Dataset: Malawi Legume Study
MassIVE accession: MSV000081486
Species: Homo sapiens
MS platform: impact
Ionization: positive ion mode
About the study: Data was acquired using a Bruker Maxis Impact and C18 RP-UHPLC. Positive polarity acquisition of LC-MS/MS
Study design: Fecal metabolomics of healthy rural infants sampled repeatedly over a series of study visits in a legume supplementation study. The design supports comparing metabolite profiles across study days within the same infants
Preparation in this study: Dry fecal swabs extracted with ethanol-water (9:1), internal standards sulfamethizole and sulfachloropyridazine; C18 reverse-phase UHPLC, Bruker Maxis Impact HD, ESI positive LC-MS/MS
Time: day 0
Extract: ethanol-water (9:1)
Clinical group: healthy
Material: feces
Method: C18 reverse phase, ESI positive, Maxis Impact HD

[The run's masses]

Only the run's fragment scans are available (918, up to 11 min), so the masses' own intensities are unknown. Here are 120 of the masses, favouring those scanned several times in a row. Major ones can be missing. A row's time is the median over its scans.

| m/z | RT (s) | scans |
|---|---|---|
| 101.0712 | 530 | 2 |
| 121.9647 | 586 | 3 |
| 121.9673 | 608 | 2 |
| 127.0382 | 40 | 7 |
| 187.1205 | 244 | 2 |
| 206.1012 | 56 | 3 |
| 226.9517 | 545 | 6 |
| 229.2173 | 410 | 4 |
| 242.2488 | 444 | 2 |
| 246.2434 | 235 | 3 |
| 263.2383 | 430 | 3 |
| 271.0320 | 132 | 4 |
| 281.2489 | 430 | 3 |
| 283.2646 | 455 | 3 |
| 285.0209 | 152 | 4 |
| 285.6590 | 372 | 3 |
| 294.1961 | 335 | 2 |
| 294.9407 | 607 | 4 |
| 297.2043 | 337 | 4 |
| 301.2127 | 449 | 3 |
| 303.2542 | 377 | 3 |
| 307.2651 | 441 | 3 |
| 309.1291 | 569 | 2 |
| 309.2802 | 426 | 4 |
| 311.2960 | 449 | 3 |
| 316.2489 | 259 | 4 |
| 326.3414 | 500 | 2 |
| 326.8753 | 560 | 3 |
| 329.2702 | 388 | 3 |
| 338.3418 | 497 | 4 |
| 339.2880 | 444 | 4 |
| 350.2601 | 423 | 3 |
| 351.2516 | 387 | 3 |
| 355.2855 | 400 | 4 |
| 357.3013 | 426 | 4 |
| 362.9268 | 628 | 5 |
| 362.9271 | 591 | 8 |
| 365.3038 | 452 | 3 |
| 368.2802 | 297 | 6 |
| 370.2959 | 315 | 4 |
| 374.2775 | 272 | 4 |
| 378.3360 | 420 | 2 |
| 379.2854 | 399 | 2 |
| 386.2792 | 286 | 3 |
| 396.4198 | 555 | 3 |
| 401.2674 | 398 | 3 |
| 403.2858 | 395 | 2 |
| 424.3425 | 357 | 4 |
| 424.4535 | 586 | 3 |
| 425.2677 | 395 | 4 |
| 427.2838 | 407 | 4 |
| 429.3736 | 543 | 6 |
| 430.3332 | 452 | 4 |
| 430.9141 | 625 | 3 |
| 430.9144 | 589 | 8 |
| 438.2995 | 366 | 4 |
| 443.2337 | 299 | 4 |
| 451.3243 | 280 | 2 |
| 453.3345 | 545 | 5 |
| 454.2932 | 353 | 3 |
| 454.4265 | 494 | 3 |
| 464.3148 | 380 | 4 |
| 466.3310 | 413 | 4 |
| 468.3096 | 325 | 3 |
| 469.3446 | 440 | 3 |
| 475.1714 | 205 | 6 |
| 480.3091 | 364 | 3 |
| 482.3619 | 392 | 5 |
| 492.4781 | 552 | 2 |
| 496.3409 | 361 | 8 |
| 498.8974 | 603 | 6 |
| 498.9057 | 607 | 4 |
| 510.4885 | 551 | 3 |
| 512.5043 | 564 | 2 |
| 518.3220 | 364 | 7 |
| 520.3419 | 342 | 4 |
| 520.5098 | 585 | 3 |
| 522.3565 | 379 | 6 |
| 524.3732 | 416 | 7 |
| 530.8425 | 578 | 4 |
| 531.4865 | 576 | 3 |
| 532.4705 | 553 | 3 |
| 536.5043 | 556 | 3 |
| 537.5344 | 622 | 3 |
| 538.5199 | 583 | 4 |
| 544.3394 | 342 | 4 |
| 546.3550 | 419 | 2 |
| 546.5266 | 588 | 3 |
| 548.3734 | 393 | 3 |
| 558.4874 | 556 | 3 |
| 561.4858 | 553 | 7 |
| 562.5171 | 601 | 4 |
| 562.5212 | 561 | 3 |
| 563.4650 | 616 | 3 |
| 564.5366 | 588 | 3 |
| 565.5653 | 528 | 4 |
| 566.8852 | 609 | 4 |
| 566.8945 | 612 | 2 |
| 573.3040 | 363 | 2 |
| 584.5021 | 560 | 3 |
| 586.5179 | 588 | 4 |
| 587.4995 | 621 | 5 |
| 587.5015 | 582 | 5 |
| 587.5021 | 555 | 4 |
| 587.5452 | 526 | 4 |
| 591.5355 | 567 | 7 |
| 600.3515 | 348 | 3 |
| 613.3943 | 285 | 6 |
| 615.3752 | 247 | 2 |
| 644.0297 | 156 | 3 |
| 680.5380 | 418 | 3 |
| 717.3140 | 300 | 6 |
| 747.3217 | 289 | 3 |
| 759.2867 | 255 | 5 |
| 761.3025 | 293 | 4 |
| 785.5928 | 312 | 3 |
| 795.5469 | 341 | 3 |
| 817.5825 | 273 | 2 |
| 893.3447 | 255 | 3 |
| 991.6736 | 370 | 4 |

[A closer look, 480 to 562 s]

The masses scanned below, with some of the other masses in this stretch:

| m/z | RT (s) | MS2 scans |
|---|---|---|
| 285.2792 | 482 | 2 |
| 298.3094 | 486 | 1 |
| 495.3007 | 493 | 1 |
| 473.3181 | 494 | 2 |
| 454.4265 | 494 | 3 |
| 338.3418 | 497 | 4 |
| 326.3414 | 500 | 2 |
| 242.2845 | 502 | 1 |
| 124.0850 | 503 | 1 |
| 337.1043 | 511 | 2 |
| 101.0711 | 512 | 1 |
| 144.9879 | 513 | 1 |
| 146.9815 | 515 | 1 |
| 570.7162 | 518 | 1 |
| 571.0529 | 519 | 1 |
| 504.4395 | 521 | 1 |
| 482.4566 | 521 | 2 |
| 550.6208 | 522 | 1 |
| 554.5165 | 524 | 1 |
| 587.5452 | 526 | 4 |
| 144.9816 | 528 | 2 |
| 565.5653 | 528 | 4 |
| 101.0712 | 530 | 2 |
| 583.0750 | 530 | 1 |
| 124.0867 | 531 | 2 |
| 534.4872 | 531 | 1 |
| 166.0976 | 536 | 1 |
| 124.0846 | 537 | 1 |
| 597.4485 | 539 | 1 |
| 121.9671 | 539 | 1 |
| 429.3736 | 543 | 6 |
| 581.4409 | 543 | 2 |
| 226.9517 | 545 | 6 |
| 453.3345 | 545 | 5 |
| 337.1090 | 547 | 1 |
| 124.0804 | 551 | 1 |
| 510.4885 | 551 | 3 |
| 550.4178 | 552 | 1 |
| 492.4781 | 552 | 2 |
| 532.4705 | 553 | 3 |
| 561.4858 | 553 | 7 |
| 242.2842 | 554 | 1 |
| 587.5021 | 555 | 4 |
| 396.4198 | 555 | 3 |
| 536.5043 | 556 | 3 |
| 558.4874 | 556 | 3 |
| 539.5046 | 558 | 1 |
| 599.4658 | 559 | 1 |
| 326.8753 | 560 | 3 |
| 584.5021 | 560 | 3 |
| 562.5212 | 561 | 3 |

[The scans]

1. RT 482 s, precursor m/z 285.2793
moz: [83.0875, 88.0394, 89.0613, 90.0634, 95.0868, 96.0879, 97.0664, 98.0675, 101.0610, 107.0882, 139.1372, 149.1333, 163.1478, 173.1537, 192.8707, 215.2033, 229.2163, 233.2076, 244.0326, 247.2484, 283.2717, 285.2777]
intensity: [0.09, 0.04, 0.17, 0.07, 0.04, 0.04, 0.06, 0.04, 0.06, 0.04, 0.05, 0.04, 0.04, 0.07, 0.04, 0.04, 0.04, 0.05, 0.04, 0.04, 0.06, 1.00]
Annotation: Tentative composition C18H37O2+.

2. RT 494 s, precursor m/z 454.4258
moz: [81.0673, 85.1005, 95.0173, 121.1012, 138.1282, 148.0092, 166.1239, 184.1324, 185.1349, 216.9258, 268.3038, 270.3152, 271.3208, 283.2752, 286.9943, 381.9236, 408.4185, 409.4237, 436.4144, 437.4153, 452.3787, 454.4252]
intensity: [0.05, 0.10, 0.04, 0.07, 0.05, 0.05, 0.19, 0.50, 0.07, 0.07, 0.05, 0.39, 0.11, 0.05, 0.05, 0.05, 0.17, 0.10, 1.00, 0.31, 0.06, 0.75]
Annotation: Tentatively 10-(octadecylamino)-10-oxodecanoic acid, CCCCCCCCCCCCCCCCCCNC(=O)CCCCCCCCC(=O)O or a related isomer (C28H55NO3, [M+H]+). Likely class: Fatty Acyls.

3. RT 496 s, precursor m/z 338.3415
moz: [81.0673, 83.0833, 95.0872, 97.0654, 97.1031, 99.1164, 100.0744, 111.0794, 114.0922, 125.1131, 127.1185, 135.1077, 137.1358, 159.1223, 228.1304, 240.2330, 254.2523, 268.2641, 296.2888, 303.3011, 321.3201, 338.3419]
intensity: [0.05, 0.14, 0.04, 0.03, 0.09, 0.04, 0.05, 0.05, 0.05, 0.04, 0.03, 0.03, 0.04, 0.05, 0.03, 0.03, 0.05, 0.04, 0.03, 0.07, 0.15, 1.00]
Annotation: Tentative composition C22H44NO+.

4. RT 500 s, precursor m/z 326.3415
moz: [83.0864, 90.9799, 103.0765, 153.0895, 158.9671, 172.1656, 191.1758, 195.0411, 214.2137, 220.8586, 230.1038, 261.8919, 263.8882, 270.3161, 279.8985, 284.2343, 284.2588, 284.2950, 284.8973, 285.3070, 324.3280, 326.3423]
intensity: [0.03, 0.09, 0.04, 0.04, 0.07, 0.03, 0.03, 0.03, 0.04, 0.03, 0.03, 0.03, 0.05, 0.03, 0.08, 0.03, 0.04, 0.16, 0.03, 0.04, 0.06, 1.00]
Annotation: Tentative composition C21H44NO+. This scan alone may not settle the call.

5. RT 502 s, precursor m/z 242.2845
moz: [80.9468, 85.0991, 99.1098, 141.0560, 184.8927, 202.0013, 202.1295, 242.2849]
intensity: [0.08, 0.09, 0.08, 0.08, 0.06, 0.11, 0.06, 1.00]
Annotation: Tentative composition C16H36N+.

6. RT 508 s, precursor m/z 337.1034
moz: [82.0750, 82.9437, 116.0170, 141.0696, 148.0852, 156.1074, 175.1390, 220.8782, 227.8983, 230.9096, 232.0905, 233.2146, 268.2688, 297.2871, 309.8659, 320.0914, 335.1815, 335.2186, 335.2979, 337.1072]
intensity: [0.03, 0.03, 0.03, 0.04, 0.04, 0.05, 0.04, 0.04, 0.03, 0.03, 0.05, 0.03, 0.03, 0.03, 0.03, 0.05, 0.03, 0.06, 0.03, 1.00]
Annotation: Tentative composition C18H18NaO5+. This scan alone may not settle the call.

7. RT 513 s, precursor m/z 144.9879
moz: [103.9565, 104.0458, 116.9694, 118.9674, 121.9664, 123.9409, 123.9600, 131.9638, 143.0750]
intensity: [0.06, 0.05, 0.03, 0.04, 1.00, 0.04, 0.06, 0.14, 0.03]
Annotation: Reads as inorganic or metal-containing ion.

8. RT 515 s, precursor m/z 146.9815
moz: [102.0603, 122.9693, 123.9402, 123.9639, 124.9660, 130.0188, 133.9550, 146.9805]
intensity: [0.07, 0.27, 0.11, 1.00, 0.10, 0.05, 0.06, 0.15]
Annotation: Reads as inorganic or metal-containing ion.

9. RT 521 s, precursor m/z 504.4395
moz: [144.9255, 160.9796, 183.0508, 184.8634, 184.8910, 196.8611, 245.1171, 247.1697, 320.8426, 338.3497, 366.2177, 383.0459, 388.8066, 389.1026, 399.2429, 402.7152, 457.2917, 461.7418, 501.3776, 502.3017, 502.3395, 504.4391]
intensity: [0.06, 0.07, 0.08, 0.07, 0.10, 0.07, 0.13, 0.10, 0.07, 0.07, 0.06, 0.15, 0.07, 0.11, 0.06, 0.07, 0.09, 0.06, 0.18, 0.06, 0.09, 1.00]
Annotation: The ion is C30H59NNaO3+. Another ion of the same compound would help confirm this.

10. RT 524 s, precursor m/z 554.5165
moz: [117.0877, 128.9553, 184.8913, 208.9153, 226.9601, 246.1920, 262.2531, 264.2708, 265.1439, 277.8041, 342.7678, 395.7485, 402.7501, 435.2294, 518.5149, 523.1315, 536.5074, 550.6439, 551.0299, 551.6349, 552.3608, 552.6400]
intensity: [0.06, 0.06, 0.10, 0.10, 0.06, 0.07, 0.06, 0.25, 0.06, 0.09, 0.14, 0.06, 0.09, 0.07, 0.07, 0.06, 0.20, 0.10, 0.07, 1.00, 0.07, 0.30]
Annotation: Tentative composition C34H68NO4+. Some main peaks are unassigned, so the spectrum may be mixed.

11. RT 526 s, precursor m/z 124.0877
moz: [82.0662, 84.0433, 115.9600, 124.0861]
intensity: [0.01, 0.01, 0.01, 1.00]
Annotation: Tentative composition C6H10N3+.

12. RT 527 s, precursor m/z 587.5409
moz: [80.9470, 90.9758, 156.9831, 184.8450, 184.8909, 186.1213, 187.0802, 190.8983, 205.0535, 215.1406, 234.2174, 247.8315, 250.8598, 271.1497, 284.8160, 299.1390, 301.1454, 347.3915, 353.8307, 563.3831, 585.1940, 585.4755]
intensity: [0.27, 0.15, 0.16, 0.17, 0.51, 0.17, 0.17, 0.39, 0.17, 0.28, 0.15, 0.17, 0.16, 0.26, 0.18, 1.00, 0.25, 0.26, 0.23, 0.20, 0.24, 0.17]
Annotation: Tentative composition C37H72NaO3+. Another ion of the same compound would help confirm this.

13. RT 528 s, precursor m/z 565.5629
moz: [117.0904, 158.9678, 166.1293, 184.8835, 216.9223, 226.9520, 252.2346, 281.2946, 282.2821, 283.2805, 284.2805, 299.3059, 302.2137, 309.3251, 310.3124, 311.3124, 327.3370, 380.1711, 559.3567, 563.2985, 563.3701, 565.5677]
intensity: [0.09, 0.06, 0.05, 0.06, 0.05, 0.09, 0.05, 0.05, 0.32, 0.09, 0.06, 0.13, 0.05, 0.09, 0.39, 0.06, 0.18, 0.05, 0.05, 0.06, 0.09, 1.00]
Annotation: Tentative composition C36H73N2O2+. This scan alone may not settle the call.
Candidates for C36H72N2O2 [M+H]+, with the chance of each:
  N-[2-(hexadecanoylamino)ethyl]octadecanamide, CCCCCCCCCCCCCCCCCC(=O)NCCNC(=O)CCCCCCCCCCCCCCC (0.16)
  N-[4-(hexadecanoylamino)butyl]hexadecanamide, CCCCCCCCCCCCCCCC(=O)NCCCCNC(=O)CCCCCCCCCCCCCCC (0.14)
  none of these (0.70)

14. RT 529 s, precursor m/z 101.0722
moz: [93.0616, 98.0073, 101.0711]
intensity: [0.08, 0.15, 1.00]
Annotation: The ion is C4H9N2O+. This scan alone may not settle the call.

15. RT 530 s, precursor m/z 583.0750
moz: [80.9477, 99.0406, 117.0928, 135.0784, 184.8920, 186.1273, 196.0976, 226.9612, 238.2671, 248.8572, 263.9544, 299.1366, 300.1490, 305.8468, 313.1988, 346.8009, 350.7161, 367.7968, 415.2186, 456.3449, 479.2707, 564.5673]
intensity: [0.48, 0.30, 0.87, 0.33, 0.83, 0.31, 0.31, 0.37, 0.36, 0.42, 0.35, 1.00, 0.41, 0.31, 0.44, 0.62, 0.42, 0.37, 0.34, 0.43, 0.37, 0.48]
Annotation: Reads as inorganic or metal-containing ion. This scan alone may not settle the call.

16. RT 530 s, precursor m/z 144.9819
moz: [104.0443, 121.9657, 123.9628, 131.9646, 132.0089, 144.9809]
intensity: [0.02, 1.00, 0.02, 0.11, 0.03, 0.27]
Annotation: Reads as inorganic or metal-containing ion.

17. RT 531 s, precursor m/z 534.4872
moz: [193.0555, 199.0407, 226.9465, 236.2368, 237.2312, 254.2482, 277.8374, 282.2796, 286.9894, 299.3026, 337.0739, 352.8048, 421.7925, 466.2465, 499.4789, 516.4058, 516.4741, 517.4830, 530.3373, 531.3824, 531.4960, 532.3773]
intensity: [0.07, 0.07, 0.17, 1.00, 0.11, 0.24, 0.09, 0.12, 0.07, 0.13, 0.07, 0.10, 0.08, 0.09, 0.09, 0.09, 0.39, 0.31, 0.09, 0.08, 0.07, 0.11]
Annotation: A weak lead: Cer 34:3;O2, C34H63NO3, [M+H]+.

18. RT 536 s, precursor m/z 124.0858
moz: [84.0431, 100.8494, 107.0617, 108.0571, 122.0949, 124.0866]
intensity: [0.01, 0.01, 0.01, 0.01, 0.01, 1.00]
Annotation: The ion is C6H10N3+. This scan alone may not settle the call.

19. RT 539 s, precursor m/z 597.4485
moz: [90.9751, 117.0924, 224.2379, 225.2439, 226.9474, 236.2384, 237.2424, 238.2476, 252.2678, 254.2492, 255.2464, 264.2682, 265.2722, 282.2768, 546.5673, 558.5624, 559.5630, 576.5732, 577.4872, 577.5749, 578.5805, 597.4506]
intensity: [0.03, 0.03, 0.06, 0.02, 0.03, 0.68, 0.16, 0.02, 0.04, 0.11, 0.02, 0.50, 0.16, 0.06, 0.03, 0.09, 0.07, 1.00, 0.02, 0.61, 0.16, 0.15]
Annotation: Tentative composition C36H62NaO5+. Another ion of the same compound would help confirm this. Some main peaks are unassigned, so the spectrum may be mixed.

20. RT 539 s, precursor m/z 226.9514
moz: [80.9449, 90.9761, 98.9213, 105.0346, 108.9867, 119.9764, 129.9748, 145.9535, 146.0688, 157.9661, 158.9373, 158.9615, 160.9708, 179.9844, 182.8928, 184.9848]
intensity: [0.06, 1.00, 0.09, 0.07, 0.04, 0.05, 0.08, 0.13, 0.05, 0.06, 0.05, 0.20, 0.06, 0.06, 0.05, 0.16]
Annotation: Reads as salt cluster ion. This scan alone may not settle the call.

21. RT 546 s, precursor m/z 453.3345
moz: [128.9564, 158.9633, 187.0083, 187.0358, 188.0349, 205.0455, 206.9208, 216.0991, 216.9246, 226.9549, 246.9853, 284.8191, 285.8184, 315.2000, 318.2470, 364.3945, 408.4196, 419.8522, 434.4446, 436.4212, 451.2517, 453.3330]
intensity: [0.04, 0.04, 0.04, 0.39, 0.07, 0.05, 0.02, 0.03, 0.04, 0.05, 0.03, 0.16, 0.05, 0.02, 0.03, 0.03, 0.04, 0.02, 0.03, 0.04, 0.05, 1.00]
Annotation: Tentative composition C30H45O3+. This scan alone may not settle the call.

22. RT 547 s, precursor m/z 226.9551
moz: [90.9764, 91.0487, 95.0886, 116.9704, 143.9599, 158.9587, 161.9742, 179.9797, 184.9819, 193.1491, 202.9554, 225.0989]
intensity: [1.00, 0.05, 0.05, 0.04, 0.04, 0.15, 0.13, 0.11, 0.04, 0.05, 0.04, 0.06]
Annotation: Reads as inorganic or metal-containing ion.

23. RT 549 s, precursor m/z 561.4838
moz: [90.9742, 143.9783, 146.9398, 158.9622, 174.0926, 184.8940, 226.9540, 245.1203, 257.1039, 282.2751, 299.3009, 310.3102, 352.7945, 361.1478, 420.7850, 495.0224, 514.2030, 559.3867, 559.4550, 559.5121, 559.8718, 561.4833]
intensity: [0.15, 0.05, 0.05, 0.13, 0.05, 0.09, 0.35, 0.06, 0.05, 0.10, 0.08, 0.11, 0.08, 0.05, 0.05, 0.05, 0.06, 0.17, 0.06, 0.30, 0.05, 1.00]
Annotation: Tentative composition C34H66NaO4+. Another ion of the same compound would help confirm this.

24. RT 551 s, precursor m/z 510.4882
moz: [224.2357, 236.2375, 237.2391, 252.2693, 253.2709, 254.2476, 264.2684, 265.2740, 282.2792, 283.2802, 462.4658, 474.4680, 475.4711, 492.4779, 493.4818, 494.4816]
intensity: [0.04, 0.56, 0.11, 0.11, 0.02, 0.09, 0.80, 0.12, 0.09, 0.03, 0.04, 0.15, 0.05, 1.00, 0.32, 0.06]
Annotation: ceramide; Cer 32:1;O2; C32H63NO3; [M+H]+.

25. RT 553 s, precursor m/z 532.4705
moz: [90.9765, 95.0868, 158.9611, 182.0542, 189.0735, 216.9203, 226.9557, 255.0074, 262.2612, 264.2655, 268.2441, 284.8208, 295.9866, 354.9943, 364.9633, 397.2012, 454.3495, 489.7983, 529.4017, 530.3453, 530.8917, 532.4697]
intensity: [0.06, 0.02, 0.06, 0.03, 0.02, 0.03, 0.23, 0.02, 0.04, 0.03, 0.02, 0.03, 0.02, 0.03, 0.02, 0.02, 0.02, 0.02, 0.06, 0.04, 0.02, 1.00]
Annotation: Appears at about the same time as scan 24, and together they fit one molecule, C32H63NO3, as [M+H]+ there and [M+Na]+ here. So this ion is probably C32H63NNaO3+.

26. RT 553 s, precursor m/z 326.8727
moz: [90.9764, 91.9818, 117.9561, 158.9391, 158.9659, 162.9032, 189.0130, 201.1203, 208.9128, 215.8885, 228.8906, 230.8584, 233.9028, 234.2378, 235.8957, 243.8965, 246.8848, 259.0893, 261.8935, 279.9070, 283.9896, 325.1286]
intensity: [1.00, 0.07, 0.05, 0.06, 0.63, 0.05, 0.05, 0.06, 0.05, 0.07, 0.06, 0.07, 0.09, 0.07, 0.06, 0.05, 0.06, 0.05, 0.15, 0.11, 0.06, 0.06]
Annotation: Reads as inorganic or metal-containing ion.

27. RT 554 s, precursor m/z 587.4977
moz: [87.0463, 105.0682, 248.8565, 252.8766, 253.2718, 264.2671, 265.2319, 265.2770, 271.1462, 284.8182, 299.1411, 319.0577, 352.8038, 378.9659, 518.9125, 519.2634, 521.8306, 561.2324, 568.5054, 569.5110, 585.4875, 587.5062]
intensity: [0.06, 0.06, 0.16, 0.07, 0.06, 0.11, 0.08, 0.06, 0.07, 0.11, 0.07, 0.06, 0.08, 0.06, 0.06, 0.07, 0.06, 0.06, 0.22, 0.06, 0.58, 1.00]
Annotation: Tentative composition C36H68NaO4+. This scan alone may not settle the call.

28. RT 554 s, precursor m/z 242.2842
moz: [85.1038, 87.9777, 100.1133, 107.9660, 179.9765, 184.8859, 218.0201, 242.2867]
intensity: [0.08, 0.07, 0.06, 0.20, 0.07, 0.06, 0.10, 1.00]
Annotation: Tentative composition C16H36N+.

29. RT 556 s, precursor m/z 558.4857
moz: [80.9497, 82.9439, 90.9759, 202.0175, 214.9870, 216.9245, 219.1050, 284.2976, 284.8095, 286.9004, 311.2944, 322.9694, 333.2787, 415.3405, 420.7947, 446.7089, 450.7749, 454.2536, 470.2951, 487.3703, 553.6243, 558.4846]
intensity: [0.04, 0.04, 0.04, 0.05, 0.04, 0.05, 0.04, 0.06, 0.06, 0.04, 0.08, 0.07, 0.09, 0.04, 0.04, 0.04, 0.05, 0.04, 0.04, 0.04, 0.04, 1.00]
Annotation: The ion is C34H65NNaO3+. Another ion of the same compound would help confirm this.

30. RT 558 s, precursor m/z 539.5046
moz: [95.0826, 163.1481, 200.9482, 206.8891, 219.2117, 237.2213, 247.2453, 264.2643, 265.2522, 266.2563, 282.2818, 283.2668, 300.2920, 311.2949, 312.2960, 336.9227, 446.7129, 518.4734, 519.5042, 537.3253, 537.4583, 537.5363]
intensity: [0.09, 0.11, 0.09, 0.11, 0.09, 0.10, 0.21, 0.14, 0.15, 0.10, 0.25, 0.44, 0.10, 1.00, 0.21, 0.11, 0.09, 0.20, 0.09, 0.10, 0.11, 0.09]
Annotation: Tentative composition C34H67O4+. Some main peaks are unassigned, so the spectrum may be mixed.

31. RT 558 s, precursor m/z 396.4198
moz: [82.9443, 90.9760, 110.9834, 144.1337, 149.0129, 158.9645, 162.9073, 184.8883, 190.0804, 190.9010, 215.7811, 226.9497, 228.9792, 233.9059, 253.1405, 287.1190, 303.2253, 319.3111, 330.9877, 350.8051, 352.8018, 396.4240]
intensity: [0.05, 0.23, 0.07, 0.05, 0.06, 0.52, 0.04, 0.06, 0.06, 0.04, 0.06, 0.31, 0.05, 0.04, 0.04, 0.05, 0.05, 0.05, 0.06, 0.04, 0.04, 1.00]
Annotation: Tentative composition C26H54NO+. This scan alone may not settle the call. Some main peaks are unassigned, so the spectrum may be mixed.

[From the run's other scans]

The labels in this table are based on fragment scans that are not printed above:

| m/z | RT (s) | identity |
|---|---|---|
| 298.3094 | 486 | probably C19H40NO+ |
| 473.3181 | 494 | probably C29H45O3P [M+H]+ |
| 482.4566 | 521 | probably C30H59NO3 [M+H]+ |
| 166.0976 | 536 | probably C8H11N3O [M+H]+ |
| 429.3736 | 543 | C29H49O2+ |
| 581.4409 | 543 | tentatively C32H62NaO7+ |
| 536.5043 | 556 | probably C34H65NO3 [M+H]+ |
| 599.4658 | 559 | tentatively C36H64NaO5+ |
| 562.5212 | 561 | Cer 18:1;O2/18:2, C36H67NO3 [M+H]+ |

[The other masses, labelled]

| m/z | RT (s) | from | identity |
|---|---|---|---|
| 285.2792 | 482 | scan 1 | tentatively C18H37O2+ |
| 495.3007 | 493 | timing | probably [M+Na]+ of the molecule that gives 473.3181 (C29H45O3P) |
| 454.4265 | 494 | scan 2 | tentatively 10-(octadecylamino)-10-oxodecanoic acid or an isomer, C28H55NO3 [M+H]+, usually a lab contaminant |
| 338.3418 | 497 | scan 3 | tentatively C22H44NO+ |
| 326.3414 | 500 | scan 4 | tentatively C21H44NO+ |
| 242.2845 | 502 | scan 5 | tentatively C16H36N+ |
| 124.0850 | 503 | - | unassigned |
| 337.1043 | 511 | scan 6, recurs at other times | tentatively C18H18NaO5+ (perhaps background, or a peak's tail) |
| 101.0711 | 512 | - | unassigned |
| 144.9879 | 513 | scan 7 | probably an inorganic or metal-containing ion |
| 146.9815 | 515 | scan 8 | probably an inorganic or metal-containing ion |
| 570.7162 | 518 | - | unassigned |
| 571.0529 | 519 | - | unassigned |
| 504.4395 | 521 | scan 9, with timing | probably [M+Na]+ of the molecule that gives 482.4566 (C30H59NO3) |
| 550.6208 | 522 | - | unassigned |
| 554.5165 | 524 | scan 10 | tentatively C34H68NO4+ (the spectrum may be mixed) |
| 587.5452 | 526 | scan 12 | tentatively C37H72NaO3+ |
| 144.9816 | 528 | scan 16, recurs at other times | probably an inorganic or metal-containing ion (perhaps background, or a peak's tail) |
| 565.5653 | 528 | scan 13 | tentatively C36H73N2O2+ |
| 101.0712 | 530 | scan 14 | probably C4H9N2O+ |
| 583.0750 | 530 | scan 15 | probably an inorganic or metal-containing ion |
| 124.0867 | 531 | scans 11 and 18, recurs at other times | tentatively C6H10N3+ (perhaps background, or a peak's tail) |
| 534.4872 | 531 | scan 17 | tentatively Cer 34:3;O2, C34H63NO3 [M+H]+ |
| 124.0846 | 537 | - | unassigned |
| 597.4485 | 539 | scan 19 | tentatively C36H62NaO5+ (the spectrum may be mixed) |
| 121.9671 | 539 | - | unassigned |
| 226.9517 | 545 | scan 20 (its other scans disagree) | probably a salt cluster ion |
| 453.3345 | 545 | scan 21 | tentatively C30H45O3+ |
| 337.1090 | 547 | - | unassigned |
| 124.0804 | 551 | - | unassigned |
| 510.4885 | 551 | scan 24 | Cer 32:1;O2, C32H63NO3 [M+H]+ |
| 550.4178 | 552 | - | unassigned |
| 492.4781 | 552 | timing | probably [M+H-H2O]+ of the molecule that gives 510.4885 (Cer 32:1;O2) |
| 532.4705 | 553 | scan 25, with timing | probably [M+Na]+ of the molecule that gives 510.4885 (Cer 32:1;O2) |
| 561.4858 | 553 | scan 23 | tentatively C34H66NaO4+ |
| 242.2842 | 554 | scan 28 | tentatively C16H36N+ |
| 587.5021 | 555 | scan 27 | tentatively C36H68NaO4+ |
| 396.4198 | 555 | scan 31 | tentatively C26H54NO+ (the spectrum may be mixed) |
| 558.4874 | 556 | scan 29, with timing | probably [M+Na]+ of the molecule that gives 536.5043 (C34H65NO3) |
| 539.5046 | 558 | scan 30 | tentatively C34H67O4+ (the spectrum may be mixed) |
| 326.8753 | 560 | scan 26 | probably an inorganic or metal-containing ion |
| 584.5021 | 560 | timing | probably [M+Na]+ of the molecule that gives 562.5212 (Cer 18:1;O2/18:2) |

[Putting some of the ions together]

- At 494 s, 2 masses probably come from one molecule, C29H45O3P: 473.3181 [M+H]+ and 495.3007 [M+Na]+.
- At 521 s, 2 masses probably come from one molecule, C30H59NO3: 482.4566 [M+H]+ and 504.4395 [M+Na]+.
- At 551 s, 3 masses probably come from one molecule, Cer 32:1;O2 (C32H63NO3): 510.4885 [M+H]+, 532.4705 [M+Na]+ and 492.4781 [M+H-H2O]+.
- At 556 s, 2 masses probably come from one molecule, C34H65NO3: 536.5043 [M+H]+ and 558.4874 [M+Na]+.
- At 561 s, 2 masses probably come from one molecule, Cer 18:1;O2/18:2 (C36H67NO3): 562.5212 [M+H]+ and 584.5021 [M+Na]+.